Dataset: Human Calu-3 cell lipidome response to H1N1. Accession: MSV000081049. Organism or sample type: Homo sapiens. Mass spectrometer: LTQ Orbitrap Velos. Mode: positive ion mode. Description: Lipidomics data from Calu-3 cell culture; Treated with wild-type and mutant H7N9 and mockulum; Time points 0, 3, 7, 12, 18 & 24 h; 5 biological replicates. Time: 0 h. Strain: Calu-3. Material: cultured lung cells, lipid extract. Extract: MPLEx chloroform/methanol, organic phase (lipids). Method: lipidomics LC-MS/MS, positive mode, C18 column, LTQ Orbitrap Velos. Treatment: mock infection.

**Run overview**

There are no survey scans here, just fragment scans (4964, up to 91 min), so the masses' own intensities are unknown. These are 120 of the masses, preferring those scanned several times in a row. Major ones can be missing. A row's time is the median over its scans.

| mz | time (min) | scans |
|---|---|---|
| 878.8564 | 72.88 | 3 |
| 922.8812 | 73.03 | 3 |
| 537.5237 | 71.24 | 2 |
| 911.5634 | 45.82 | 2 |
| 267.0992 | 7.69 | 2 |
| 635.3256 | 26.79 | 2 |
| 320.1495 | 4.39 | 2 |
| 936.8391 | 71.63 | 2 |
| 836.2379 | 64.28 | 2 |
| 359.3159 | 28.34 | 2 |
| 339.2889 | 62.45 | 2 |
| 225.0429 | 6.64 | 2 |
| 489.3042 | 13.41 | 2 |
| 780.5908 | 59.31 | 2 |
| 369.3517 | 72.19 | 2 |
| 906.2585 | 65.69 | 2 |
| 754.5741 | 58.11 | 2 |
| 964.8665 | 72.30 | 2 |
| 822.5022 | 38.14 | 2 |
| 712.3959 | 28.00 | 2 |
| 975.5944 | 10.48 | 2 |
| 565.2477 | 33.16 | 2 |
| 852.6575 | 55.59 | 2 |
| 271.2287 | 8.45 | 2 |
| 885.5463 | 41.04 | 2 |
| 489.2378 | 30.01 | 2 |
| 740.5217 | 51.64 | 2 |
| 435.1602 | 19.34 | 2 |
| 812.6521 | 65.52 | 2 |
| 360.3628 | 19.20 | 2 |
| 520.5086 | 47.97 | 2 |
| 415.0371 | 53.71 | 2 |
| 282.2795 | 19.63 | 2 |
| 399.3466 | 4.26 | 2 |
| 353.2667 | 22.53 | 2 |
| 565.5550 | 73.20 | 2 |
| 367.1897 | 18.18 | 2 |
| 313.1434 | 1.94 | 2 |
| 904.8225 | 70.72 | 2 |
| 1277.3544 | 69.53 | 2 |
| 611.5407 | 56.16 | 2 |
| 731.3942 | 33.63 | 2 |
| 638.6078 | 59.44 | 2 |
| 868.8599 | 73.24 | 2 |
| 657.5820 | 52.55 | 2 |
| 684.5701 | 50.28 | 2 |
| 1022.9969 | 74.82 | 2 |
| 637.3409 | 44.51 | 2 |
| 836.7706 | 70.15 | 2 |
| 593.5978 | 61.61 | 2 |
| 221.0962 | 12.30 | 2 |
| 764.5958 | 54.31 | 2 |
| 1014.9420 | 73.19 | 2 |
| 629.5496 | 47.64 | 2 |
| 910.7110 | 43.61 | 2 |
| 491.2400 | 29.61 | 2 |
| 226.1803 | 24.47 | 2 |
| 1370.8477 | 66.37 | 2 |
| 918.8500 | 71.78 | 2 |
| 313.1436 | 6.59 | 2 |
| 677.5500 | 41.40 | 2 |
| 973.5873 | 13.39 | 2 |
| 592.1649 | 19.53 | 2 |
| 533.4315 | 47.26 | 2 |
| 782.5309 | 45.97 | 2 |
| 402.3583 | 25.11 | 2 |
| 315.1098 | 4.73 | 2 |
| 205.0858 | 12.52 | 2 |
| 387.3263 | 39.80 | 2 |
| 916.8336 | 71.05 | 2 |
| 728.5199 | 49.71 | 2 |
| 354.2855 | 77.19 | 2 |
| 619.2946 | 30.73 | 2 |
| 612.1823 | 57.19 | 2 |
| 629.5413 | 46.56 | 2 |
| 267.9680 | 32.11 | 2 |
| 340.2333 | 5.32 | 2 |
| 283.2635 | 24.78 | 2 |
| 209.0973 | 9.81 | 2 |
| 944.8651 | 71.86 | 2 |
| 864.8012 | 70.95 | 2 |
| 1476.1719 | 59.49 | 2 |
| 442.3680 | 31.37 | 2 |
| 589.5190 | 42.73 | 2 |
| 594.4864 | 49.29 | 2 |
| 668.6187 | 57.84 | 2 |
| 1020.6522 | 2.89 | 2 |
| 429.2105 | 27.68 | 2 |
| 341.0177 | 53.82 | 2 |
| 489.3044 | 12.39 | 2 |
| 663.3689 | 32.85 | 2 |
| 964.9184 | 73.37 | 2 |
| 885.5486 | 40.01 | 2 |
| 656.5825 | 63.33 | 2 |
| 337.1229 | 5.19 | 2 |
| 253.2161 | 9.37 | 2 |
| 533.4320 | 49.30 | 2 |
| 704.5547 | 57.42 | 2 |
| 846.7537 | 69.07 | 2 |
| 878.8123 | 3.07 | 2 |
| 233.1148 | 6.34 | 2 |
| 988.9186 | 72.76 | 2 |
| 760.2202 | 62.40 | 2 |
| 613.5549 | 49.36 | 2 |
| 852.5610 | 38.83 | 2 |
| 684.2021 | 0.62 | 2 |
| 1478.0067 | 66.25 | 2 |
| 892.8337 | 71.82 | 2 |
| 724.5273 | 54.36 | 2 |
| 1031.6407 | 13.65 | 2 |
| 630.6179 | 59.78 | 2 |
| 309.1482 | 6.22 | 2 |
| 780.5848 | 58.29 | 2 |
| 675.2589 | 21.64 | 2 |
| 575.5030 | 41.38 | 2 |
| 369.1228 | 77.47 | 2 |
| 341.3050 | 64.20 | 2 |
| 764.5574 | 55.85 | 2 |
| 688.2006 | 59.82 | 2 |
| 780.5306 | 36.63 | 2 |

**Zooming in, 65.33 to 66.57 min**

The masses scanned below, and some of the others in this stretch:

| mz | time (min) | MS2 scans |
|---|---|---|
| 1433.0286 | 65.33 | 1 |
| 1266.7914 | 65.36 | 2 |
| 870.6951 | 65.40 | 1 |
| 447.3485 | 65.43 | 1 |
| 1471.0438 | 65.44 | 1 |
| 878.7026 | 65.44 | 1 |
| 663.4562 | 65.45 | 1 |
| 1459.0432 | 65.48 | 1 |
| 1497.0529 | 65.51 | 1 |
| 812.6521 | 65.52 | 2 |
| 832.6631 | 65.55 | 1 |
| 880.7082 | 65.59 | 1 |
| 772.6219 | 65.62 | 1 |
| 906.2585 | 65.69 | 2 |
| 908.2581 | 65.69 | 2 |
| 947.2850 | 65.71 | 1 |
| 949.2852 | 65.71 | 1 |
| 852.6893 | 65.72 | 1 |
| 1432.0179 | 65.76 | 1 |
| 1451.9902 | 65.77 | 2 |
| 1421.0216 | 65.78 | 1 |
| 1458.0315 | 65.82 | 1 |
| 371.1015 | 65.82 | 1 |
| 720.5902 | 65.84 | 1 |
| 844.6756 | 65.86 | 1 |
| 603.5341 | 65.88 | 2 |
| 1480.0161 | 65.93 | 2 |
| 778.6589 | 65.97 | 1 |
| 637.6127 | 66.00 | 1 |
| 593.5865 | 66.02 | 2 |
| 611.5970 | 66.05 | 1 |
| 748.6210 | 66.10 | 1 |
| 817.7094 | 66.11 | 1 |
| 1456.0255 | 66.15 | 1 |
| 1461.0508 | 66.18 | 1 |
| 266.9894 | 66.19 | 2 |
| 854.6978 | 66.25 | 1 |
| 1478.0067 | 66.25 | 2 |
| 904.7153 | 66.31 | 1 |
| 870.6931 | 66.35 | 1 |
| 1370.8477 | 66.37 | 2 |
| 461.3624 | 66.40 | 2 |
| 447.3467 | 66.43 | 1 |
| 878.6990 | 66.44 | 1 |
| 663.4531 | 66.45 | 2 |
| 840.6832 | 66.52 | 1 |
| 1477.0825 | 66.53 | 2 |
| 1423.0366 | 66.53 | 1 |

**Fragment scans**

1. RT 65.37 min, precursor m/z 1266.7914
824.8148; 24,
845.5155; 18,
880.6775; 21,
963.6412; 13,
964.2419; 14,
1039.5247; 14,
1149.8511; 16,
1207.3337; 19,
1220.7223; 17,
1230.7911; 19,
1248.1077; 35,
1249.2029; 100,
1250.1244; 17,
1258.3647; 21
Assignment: Tentative composition C62H104N15O13+.

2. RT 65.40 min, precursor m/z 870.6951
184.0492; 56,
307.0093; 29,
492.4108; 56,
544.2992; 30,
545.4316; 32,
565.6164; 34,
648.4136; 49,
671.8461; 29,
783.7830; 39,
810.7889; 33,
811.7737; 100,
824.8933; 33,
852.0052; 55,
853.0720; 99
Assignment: Tentative composition C50H97NO8P+.

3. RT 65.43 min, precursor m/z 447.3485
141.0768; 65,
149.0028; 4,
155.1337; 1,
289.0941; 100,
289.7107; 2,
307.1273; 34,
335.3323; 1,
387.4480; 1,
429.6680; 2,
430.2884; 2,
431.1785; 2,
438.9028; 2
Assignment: Tentative composition C28H47O4+. This scan alone may not settle the call. Much of the strong signal is not assigned to this ion.

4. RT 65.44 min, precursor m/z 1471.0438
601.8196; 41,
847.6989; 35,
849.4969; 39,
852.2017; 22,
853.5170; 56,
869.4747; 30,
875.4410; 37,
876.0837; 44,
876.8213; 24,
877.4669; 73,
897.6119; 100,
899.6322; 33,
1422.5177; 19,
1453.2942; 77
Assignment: Tentative composition C81H150NO17P2+. Another ion of the same compound would help confirm this. Much of the strong signal is not assigned to this ion.

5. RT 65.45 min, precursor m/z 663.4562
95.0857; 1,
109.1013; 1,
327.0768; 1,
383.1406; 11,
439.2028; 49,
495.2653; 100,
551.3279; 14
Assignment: Likely Tris(2,4-di-tert-butylphenyl)phosphate, CC(C)(C)c1ccc(OP(=O)(Oc2ccc(C(C)(C)C)cc2C(C)(C)C)Oc2ccc(C(C)(C)C)cc2C(C)(C)C)c(C(C)(C)C)c1 or a close isomer (C42H63O4P, [M+H]+). Class: Organic phosphoric acids and derivatives.
Peak formulas, by exact mass: 551.3279: C34H48O4P+; 495.2653: C30H40O4P+; 439.2028: C26H32O4P+; 383.1406: C22H24O4P+
Candidates for C42H63O4P [M+H]+, with the chance of each: Tris(2,4-di-tert-butylphenyl)phosphate, CC(C)(C)c1ccc(OP(=O)(Oc2ccc(C(C)(C)C)cc2C(C)(C)C)Oc2ccc(C(C)(C)C)cc2C(C)(C)C)c(C(C)(C)C)c1 0.43; tris(3,5-ditert-butylphenyl) phosphate, CC(C)(C)c1cc(OP(=O)(Oc2cc(C(C)(C)C)cc(C(C)(C)C)c2)Oc2cc(C(C)(C)C)cc(C(C)(C)C)c2)cc(C(C)(C)C)c1 0.03; other 0.54

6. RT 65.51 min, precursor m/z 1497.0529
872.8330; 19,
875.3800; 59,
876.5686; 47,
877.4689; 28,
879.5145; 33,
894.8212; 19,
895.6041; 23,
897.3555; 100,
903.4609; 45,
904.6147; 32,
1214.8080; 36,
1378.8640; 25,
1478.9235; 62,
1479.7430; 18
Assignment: Tentative composition C83H152NO17P2+. Much of the strong signal is not assigned to this ion.

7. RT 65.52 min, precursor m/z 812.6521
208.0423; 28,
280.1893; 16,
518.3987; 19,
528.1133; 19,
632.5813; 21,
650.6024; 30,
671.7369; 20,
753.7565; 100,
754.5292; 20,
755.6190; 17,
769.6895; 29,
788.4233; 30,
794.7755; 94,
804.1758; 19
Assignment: Tentative composition C47H91NO7P+. This scan alone may not settle the call.

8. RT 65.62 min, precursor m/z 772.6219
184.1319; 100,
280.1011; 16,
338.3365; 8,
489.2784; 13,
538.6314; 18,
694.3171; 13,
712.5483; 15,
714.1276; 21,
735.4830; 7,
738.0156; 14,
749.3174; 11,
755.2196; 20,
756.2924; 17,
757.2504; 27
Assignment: Tentative composition C44H87NO7P+.

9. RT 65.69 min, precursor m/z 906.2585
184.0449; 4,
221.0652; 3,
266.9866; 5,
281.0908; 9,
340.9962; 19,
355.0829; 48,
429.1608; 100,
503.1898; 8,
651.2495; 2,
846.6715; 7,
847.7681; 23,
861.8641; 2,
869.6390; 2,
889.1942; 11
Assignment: Likely siloxane background ion. This scan alone may not settle the call.

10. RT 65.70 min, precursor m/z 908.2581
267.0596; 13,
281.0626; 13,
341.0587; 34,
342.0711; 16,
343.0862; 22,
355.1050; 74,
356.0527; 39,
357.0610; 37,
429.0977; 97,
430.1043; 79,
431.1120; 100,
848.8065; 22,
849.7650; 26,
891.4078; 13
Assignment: Likely siloxane background ion. This scan alone may not settle the call.

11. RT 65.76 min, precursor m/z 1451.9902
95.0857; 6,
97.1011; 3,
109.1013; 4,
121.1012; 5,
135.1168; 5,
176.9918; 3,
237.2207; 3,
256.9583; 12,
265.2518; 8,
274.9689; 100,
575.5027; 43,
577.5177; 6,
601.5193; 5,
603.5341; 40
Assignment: C79H146NaO17P2+; most likely C79H146O17P2 as [M+Na]+. No structure assigned. Class: Glycerophospholipids.
Peak formulas, by exact mass: 274.9689: C3H10NaO9P2+; 265.2518: C18H33O+; 256.9583: C3H8NaO8P2+; 135.1168: C10H15+; 121.1012: C9H13+; 95.0857: C7H11+

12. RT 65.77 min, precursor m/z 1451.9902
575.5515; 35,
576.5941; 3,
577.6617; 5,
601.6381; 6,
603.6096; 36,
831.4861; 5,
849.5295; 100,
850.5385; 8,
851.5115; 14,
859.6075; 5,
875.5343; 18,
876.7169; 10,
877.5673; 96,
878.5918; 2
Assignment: Tentative composition C79H146NaO17P2+. This scan alone may not settle the call. Much of the strong signal is not assigned to this ion.

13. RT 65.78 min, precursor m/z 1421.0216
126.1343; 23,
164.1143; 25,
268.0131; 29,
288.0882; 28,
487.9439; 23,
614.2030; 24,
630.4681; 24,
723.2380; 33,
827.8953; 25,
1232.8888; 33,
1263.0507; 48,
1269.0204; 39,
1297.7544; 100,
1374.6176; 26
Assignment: Tentative composition C77H148NO17P2+. Much of the strong signal is not assigned to this ion.

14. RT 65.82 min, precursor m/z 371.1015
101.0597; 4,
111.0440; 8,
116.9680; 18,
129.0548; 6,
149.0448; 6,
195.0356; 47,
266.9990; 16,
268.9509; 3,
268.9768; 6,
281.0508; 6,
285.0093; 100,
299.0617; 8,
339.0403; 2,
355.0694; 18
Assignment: Likely siloxane background ion.

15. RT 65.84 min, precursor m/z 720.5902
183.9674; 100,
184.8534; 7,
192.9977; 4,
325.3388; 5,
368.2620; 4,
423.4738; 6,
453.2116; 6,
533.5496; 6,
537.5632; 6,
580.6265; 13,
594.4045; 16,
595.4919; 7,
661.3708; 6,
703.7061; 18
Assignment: Tentative composition C40H83NO7P+.

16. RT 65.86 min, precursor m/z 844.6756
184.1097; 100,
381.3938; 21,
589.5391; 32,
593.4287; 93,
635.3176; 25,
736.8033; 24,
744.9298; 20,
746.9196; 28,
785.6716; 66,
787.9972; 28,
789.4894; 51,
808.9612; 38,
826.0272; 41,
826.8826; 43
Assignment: Tentative composition C48H95NO8P+. This scan alone may not settle the call.

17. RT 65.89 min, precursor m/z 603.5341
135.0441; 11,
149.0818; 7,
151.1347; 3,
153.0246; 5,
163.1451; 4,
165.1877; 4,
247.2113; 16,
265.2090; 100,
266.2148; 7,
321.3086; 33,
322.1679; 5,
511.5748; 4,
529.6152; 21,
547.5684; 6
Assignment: Ion formula C39H71O4+; adduct and structure open. This scan alone may not settle the call.

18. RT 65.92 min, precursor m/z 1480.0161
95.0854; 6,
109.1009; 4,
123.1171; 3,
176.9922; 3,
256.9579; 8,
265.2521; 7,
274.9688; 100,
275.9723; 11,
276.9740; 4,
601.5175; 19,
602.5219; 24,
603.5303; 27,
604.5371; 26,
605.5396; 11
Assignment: Tentative composition C81H148NaO17P2+. The selected precursor is its M+2 isotope peak.

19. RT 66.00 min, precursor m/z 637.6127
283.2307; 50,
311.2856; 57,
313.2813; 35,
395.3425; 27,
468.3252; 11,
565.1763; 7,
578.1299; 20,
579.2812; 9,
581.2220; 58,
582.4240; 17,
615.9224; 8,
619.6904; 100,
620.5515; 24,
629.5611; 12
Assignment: Tentative composition C41H81O4+. Much of the strong signal is not assigned to this ion.

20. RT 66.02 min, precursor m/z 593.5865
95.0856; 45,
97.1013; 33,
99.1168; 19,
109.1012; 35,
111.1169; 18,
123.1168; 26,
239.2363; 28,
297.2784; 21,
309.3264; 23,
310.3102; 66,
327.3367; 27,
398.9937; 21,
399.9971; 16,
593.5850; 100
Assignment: Low-mass fragments fit 123.1168 C9H15+, 111.1169 C8H15+, 109.1012 C8H13+, 99.1168 C7H15+, 97.1013 C7H13+, 95.0856 C7H11+.

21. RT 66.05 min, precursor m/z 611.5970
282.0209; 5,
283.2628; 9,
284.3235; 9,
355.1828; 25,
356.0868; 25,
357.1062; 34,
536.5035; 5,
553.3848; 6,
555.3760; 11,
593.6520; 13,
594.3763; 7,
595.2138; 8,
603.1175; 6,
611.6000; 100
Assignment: Tentative composition C39H79O4+. Another ion of the same compound would help confirm this.

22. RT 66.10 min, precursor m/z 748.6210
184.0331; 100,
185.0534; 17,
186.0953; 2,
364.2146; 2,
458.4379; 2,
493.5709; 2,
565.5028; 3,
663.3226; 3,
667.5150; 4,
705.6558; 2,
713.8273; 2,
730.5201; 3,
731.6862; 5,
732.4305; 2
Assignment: Tentative composition C42H87NO7P+. This scan alone may not settle the call. Much of the strong signal is not assigned to this ion.

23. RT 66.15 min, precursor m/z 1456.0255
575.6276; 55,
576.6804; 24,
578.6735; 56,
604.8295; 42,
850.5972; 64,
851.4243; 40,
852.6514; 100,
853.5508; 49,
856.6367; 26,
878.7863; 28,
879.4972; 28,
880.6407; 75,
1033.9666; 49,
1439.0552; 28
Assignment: Tentative composition C81H149O17P2+. Another ion of the same compound would help confirm this. Much of the strong signal is not assigned to this ion.

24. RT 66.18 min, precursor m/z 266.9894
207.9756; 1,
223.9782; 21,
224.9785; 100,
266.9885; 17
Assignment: Likely inorganic or metal-containing ion.

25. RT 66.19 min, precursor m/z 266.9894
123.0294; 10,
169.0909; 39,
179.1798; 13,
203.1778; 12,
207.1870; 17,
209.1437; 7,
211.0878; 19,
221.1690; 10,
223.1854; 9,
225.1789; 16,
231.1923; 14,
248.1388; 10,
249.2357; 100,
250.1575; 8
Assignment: Likely inorganic or metal-containing ion. This scan alone may not settle the call.

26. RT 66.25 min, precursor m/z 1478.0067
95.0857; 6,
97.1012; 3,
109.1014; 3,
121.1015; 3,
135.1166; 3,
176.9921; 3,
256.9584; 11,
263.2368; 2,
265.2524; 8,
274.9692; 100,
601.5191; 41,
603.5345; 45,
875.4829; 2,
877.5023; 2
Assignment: A weak lead: CL 72:5, C81H148O17P2, [M+Na]+.
Peak formulas, by exact mass: 274.9692: C3H10NaO9P2+; 265.2524: C18H33O+; 256.9584: C3H8NaO8P2+; 95.0857: C7H11+

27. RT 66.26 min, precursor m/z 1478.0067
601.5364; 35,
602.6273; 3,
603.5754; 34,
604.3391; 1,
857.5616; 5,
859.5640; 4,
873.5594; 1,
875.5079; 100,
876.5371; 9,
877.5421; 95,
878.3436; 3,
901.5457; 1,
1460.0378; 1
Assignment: Tentative composition C81H148NaO17P2+. This scan alone may not settle the call. Much of the strong signal is not assigned to this ion.

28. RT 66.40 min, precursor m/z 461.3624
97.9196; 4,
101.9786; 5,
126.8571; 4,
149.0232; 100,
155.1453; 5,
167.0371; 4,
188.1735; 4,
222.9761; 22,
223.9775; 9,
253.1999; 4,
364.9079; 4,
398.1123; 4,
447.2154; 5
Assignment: Tentative composition C29H49O4+. This scan alone may not settle the call.
Peak formulas, by exact mass: 149.0232: C8H5O3+
Candidates for C29H48O4 [M+H]+, with the chance of each: 1-O-decyl 2-O-undecyl benzene-1,2-dicarboxylate, CCCCCCCCCCCOC(=O)c1ccccc1C(=O)OCCCCCCCCCC 0.11; other 0.89

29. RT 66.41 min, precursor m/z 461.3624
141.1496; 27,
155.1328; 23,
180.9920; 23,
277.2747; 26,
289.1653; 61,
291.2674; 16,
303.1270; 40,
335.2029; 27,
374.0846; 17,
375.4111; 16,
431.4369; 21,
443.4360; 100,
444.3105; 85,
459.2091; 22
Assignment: Tentative composition C29H49O4+. This scan alone may not settle the call.

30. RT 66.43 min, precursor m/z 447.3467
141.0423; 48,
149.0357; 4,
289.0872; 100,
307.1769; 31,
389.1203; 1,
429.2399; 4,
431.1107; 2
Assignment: Tentative composition C28H47O4+. This scan alone may not settle the call. Much of the strong signal is not assigned to this ion.

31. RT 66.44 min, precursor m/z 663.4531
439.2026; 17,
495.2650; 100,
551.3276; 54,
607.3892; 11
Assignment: [M+H]+ of C42H63O4P, probably Tris(2,4-di-tert-butylphenyl)phosphate, CC(C)(C)c1ccc(OP(=O)(Oc2ccc(C(C)(C)C)cc2C(C)(C)C)Oc2ccc(C(C)(C)C)cc2C(C)(C)C)c(C(C)(C)C)c1. Class: Organic phosphoric acids and derivatives.
Peak formulas, by exact mass: 607.3892: C38H56O4P+ loss of C4H8; 551.3276: C34H48O4P+; 495.2650: C30H40O4P+; 439.2026: C26H32O4P+
Candidates for C42H63O4P [M+H]+, with the chance of each: Tris(2,4-di-tert-butylphenyl)phosphate, CC(C)(C)c1ccc(OP(=O)(Oc2ccc(C(C)(C)C)cc2C(C)(C)C)Oc2ccc(C(C)(C)C)cc2C(C)(C)C)c(C(C)(C)C)c1 0.80; tris(3,5-ditert-butylphenyl) phosphate, CC(C)(C)c1cc(OP(=O)(Oc2cc(C(C)(C)C)cc(C(C)(C)C)c2)Oc2cc(C(C)(C)C)cc(C(C)(C)C)c2)cc(C(C)(C)C)c1 0.04; other 0.16

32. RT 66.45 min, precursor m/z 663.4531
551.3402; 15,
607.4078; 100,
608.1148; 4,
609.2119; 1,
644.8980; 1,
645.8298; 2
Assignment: Ion formula C42H64O4P+; adduct and structure open. This scan alone may not settle the call.

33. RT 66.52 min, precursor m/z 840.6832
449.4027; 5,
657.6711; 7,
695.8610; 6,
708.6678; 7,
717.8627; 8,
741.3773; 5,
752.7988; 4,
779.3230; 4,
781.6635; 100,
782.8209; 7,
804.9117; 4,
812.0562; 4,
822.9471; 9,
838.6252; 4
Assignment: Ion formula C49H95NO7P+; adduct and structure open. This scan alone may not settle the call.

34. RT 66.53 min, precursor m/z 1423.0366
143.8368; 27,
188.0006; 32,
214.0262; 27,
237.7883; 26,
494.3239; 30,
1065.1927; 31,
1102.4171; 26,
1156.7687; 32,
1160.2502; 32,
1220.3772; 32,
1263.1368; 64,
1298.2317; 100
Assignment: Tentative composition C77H150NO17P2+. This scan alone may not settle the call.

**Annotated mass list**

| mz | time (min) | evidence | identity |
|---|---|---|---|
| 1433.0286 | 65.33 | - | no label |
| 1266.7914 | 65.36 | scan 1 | tentatively C62H104N15O13+ |
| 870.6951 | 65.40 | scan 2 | tentatively C50H97NO8P+ |
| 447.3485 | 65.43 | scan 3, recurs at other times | tentatively C28H47O4+ (the spectrum may be mixed) (perhaps background, or a peak's tail) |
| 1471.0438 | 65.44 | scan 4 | tentatively C81H150NO17P2+ (the spectrum may be mixed) |
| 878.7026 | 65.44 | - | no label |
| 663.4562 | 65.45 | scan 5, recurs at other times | likely Tris(2,4-di-tert-butylphenyl)phosphate or an isomer, C42H63O4P [M+H]+, usually a lab contaminant (perhaps background, or a peak's tail) |
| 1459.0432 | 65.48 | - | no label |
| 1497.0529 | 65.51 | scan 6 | tentatively C83H152NO17P2+ (the spectrum may be mixed) |
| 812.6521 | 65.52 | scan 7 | tentatively C47H91NO7P+ |
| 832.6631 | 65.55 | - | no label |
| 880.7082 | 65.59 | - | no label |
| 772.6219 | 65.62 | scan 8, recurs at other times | tentatively C44H87NO7P+ (perhaps background, or a peak's tail) |
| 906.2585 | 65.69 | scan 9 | probably a siloxane background ion |
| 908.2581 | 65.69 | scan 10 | probably a siloxane background ion |
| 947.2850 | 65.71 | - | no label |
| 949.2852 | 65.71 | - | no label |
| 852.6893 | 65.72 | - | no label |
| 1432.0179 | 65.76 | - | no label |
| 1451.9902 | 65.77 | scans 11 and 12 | probably C79H146O17P2 [M+Na]+ |
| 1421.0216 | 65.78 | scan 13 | tentatively C77H148NO17P2+ (the spectrum may be mixed) |
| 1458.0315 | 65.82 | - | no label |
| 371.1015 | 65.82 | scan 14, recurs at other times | probably a siloxane background ion (perhaps background, or a peak's tail) |
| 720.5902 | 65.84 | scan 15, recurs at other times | tentatively C40H83NO7P+ (perhaps background, or a peak's tail) |
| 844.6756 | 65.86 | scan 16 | tentatively C48H95NO8P+ |
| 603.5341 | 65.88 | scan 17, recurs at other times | probably C39H71O4+ (perhaps background, or a peak's tail) |
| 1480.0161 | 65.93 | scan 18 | perhaps an isotope peak of C81H148NaO17P2+ |
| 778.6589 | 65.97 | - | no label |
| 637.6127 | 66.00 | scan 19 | tentatively C41H81O4+ (the spectrum may be mixed) |
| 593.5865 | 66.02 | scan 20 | no label |
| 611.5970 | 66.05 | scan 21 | tentatively C39H79O4+ |
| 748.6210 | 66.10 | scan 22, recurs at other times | tentatively C42H87NO7P+ (the spectrum may be mixed) (perhaps background, or a peak's tail) |
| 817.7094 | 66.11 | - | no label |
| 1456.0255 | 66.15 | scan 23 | tentatively C81H149O17P2+ (the spectrum may be mixed) |
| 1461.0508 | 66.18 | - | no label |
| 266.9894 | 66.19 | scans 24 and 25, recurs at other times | probably an inorganic or metal-containing ion (perhaps background, or a peak's tail) |
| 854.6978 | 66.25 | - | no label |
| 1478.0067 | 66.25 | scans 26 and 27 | tentatively CL 72:5, C81H148O17P2 [M+Na]+ |
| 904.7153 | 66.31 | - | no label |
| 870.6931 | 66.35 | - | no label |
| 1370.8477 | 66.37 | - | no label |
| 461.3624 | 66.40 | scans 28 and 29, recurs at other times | tentatively C29H49O4+ (perhaps background, or a peak's tail) |
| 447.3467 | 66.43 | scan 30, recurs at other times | tentatively C28H47O4+ (the spectrum may be mixed) (perhaps background, or a peak's tail) |
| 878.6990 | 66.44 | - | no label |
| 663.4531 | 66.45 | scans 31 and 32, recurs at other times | likely Tris(2,4-di-tert-butylphenyl)phosphate, C42H63O4P [M+H]+, usually a lab contaminant (perhaps background, or a peak's tail) |
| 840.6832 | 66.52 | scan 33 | probably C49H95NO7P+ |
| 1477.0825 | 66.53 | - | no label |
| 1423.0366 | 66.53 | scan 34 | tentatively C77H150NO17P2+ |